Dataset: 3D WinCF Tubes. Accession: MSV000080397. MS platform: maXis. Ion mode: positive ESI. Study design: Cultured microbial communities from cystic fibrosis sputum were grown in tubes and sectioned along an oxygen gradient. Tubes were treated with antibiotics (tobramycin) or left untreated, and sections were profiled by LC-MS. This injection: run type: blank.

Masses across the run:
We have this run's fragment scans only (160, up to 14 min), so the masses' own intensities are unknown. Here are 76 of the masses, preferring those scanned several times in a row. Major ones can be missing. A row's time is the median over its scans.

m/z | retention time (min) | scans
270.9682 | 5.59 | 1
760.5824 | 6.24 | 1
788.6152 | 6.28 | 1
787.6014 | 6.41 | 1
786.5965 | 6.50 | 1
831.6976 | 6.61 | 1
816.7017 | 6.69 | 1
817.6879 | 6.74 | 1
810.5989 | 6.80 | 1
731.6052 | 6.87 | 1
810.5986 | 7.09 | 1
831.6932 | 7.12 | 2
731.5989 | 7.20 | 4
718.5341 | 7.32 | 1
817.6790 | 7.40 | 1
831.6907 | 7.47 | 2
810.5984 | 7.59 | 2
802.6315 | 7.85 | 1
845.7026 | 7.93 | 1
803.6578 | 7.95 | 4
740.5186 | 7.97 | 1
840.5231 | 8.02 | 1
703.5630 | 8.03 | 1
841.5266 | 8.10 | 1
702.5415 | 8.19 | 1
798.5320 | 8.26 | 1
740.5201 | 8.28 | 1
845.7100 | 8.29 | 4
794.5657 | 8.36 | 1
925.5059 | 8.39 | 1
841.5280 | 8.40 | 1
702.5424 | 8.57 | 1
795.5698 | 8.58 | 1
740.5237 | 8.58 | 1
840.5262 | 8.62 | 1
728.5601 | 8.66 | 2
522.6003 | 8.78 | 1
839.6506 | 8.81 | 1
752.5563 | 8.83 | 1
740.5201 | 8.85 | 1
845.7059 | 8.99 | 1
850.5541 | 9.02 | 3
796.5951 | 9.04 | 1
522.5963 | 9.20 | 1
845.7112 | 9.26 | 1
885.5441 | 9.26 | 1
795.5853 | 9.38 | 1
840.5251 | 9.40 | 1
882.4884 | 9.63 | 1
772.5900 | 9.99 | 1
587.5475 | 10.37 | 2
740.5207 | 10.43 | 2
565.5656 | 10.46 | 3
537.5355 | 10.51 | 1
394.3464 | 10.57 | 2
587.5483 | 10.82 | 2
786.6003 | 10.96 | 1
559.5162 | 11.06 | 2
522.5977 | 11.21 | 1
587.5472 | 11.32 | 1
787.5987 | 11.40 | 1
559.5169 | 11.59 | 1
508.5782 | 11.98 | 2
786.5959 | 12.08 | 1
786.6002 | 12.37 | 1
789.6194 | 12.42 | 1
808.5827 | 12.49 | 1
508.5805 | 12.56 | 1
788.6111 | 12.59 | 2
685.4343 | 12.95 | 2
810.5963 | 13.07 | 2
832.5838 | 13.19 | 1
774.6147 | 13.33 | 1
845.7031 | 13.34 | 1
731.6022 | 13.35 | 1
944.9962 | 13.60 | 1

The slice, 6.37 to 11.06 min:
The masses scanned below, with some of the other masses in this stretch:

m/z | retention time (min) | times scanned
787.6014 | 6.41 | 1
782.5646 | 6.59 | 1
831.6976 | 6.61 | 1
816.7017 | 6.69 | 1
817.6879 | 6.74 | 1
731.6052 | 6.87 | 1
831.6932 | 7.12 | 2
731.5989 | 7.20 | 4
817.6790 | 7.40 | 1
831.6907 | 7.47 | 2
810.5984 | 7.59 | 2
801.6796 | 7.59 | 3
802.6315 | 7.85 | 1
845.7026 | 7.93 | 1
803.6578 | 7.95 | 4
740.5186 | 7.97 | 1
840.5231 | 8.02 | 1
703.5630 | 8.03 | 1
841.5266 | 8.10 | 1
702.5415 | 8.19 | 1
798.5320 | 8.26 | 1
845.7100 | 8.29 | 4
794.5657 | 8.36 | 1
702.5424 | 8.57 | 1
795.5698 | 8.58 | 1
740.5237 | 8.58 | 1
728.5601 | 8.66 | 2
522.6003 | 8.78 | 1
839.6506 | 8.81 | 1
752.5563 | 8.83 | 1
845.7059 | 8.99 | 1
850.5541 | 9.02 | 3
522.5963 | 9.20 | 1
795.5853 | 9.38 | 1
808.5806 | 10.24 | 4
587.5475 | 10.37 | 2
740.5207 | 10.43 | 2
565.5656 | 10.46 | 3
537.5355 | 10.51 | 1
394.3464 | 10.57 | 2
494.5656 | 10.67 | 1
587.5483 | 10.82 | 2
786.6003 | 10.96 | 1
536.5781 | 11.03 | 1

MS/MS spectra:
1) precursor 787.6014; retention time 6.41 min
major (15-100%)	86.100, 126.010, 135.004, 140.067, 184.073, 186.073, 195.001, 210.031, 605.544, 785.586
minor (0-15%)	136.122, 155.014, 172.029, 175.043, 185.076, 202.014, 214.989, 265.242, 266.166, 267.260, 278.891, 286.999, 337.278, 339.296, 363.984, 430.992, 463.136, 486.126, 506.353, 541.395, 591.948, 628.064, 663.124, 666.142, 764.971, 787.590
Best ion formula, uncertain: C44H85NO8P+. What was isolated is the M+1 isotope of that ion.

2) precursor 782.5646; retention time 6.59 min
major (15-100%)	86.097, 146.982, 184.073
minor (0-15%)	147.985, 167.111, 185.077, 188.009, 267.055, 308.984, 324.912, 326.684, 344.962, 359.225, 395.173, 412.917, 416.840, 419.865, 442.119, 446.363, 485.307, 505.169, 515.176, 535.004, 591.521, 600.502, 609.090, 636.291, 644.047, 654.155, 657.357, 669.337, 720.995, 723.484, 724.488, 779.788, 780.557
Tentatively the lipid PC 36:4 (C44H80NO8P, [M+H]+).

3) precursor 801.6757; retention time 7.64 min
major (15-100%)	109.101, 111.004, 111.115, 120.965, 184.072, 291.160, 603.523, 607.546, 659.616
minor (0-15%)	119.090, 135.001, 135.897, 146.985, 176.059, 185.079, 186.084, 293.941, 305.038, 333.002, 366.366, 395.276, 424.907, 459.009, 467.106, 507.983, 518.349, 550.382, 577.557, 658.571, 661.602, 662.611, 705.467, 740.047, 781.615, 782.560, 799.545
Small ions: 111.115 C8H15+, 109.101 C8H13+.

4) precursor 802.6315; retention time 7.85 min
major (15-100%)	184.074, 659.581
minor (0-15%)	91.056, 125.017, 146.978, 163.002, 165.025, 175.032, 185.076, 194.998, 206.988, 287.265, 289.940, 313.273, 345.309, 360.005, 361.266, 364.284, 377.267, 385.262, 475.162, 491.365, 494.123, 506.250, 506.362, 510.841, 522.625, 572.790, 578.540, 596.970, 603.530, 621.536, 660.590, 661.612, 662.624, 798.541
Best ion formula, uncertain: C45H89NO8P+.
Peak assignments: m/z 313.273 C19H37O3+ | m/z 364.284 C22H38NO3+ | m/z 377.267 C23H37O4+ | m/z 506.362 C26H53NO6P+ | m/z 603.530 C39H71O4+ | m/z 621.536 C39H74O3P+ | m/z 660.590 C42H78NO4+ | m/z 661.612 C43H81O4+ | m/z 662.624 C39H85NO4P+

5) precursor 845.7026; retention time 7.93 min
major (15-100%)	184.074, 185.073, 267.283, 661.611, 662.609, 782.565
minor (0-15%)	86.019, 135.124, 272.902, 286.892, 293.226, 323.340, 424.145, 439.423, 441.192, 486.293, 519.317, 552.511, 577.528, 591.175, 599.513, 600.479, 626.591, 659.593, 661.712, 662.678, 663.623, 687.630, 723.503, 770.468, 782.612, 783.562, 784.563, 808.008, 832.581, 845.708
Tentatively the lipid PC O-40:2 (C48H94NO7P, [M+NH4]+). A better scan would help confirm this.
Peak assignments: m/z 293.226 C22H29+ | m/z 323.340 C21H43N2+ | m/z 439.423 C27H55N2O2+ | m/z 599.513 C36H72O4P+ | m/z 662.609 C42H80NO4+ | m/z 662.678 C44H88NO2+ | m/z 687.630 C45H83O4+ | m/z 845.708 C48H98N2O7P+ precursor

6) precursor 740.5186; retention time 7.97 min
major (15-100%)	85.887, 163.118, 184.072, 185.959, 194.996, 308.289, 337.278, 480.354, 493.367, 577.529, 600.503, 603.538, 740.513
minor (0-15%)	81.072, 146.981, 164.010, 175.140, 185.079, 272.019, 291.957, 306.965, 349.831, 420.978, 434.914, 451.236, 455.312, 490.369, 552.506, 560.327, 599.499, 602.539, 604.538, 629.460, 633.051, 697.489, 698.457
Best ion formula, uncertain: C41H75NO8P+.

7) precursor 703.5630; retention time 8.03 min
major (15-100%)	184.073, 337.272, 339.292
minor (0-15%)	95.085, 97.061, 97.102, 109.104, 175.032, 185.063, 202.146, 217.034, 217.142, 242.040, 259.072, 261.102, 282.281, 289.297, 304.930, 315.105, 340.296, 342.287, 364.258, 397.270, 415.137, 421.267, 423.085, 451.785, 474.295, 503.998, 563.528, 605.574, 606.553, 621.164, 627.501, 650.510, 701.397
Small ions: 97.102 C7H13+.

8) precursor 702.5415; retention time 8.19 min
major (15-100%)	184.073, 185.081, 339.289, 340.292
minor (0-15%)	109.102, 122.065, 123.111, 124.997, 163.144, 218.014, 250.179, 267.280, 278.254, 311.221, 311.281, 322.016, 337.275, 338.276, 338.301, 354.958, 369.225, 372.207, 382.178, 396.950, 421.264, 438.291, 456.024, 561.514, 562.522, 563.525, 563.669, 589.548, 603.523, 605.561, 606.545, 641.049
Best ion formula, uncertain: C39H77NO7P+. Likely class: Glycerophospholipids.
Peak assignments: m/z 250.179 C15H24NO2+ | m/z 311.221 C18H31O4+ | m/z 338.301 C21H40NO2+ | m/z 339.289 C21H39O3+ | m/z 606.545 C38H72NO4+ (loss of CH5O3P)

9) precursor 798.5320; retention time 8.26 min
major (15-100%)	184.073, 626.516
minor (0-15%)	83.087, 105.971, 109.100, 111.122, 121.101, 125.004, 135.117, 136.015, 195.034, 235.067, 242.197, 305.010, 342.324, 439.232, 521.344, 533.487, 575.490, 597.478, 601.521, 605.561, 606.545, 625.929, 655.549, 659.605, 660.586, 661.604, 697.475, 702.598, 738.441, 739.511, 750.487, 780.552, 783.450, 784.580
Small ions: 135.117 C10H15+, 121.101 C9H13+.

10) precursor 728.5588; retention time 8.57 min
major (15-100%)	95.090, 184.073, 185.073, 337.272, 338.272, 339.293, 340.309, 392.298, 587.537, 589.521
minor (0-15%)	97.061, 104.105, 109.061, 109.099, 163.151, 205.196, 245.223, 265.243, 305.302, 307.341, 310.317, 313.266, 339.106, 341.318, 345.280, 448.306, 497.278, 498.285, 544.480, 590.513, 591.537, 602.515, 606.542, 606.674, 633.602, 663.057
Best ion formula, uncertain: C41H79NO7P+. A better scan would help confirm this.
Peak assignments: m/z 109.099 C8H13+ | m/z 337.272 C21H37O3+ | m/z 341.318 C25H41+ | m/z 345.280 C23H37O2+ | m/z 544.480 C32H67NO3P+ | m/z 587.537 C39H71O3+ | m/z 589.521 C38H69O4+ | m/z 590.513 C37H68NO4+ | m/z 591.537 C38H71O4+ | m/z 602.515 C38H68NO4+ | m/z 606.542 C38H72NO4+

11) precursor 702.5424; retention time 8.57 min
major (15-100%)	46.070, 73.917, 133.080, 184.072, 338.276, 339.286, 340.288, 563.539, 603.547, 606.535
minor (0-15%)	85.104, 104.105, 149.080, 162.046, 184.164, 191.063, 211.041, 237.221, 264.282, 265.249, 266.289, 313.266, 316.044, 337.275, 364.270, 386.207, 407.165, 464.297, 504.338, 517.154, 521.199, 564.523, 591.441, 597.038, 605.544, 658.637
Best ion formula, uncertain: C39H77NO7P+. Likely class: Glycerophospholipids.
Peak assignments: m/z 149.080 C6H13O4+ | m/z 237.221 C16H29O+ | m/z 337.275 C21H37O3+ | m/z 339.286 C21H39O3+ | m/z 563.539 C37H71O3+ | m/z 591.441 C32H64O7P+ | m/z 603.547 C36H76O4P+ (loss of C3HNO3) | m/z 605.544 C39H73O4+ (loss of H4NO3P)

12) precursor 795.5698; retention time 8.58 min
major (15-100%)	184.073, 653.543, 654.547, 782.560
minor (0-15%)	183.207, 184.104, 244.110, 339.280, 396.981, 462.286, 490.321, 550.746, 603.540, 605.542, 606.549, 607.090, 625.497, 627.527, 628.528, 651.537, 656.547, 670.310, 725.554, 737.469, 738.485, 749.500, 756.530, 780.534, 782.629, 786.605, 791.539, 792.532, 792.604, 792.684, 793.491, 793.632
Best ion formula, uncertain: C45H81NO8P+. What was isolated is the M+1 isotope of that ion.

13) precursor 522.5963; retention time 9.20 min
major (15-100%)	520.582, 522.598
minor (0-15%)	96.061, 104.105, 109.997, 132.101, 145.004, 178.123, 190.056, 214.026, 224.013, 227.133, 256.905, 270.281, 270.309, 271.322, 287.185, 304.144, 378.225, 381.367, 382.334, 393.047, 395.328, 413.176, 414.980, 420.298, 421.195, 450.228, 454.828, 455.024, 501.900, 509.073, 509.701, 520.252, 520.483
Best ion formula, uncertain: C36H76N+.

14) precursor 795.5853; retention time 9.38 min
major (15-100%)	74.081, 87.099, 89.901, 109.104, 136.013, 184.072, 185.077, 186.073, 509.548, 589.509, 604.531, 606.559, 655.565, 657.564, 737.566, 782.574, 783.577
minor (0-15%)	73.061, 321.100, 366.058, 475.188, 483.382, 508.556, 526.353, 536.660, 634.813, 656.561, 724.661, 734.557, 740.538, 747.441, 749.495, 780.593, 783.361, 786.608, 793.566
Best ion formula, uncertain: C41H84N2O10P+.
Peak assignments: m/z 604.531 C38H70NO4+ | m/z 606.559 C35H77NO4P+ | m/z 737.566 C40H82O9P+ (loss of CH2N2O) | m/z 740.538 C38H79NO10P+ (loss of C3H5N)

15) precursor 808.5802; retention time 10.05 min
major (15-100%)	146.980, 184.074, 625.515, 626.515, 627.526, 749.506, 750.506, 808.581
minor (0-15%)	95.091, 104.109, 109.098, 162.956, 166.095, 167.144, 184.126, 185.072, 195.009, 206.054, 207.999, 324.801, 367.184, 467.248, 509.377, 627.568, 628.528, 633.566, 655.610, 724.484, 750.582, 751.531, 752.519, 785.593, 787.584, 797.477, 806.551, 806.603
Best ion formula, uncertain: C44H84NNaO8P+. Likely class: Glycerophospholipids.
Peak assignments: m/z 206.054 C5H14NNaO4P+ | m/z 655.610 C41H84O3P+ | m/z 724.484 C38H72NNaO8P+ (loss of C6H12) | m/z 749.506 C41H75NaO8P+ (loss of C3H9N) | m/z 750.506 C40H74NNaO8P+ (loss of C4H10) | m/z 752.519 C40H76NNaO8P+ (loss of C4H8) | m/z 808.581 C44H84NNaO8P+ precursor

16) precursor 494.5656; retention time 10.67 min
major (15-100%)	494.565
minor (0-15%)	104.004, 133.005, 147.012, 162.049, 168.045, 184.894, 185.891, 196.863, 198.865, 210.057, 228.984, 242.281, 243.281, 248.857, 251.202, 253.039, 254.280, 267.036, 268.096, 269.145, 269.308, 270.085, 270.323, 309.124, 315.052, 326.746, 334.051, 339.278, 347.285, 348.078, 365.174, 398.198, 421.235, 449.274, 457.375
Best ion formula, uncertain: C34H72N+.

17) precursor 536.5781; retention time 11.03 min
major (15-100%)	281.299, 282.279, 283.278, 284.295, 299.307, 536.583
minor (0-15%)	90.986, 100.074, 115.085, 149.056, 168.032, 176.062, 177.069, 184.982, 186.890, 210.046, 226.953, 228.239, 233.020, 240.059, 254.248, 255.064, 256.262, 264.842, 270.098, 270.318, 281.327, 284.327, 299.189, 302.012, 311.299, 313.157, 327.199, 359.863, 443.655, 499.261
Formula candidates: C36H74NO+ 0.13. Small ions: 115.085 C5H11N2O+.

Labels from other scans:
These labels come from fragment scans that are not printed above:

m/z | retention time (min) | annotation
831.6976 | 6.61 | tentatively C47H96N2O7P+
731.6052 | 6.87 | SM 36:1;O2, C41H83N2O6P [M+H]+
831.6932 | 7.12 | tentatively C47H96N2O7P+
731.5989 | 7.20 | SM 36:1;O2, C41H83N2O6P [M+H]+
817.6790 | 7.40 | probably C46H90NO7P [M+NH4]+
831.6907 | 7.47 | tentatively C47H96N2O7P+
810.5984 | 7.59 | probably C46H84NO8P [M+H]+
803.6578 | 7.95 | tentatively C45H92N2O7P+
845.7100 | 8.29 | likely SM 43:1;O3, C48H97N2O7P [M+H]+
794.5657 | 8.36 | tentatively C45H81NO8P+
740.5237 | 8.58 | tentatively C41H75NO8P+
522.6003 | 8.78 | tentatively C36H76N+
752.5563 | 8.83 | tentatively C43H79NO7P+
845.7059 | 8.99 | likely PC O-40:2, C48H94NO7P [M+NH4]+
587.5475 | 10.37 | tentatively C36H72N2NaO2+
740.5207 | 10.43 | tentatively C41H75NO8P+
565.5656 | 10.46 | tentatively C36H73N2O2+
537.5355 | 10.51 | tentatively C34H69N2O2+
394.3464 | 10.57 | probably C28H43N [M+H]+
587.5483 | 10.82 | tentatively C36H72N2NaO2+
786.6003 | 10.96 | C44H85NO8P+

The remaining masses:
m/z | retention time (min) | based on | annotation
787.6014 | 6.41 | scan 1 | perhaps an isotope peak of C44H85NO8P+
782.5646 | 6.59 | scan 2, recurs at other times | tentatively PC 36:4, C44H80NO8P [M+H]+ (perhaps background, or a peak's tail)
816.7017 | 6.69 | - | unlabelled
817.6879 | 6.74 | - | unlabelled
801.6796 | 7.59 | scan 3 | unlabelled
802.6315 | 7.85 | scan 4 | tentatively C45H89NO8P+
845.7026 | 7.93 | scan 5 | tentatively PC O-40:2, C48H94NO7P [M+NH4]+
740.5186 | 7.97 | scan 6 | tentatively C41H75NO8P+
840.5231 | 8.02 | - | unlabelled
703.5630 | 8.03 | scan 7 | unlabelled
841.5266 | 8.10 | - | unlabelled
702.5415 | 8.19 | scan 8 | tentatively C39H77NO7P+
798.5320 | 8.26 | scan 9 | unlabelled
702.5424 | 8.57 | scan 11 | tentatively C39H77NO7P+
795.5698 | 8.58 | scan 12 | perhaps an isotope peak of C45H81NO8P+
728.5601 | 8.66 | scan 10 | tentatively C41H79NO7P+
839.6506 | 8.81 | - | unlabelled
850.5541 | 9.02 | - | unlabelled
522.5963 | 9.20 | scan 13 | tentatively C36H76N+
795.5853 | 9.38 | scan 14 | tentatively C41H84N2O10P+
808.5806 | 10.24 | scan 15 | tentatively C44H84NNaO8P+
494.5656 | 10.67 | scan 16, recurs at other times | tentatively C34H72N+ (perhaps background, or a peak's tail)
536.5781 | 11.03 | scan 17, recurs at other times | unlabelled (perhaps background, or a peak's tail)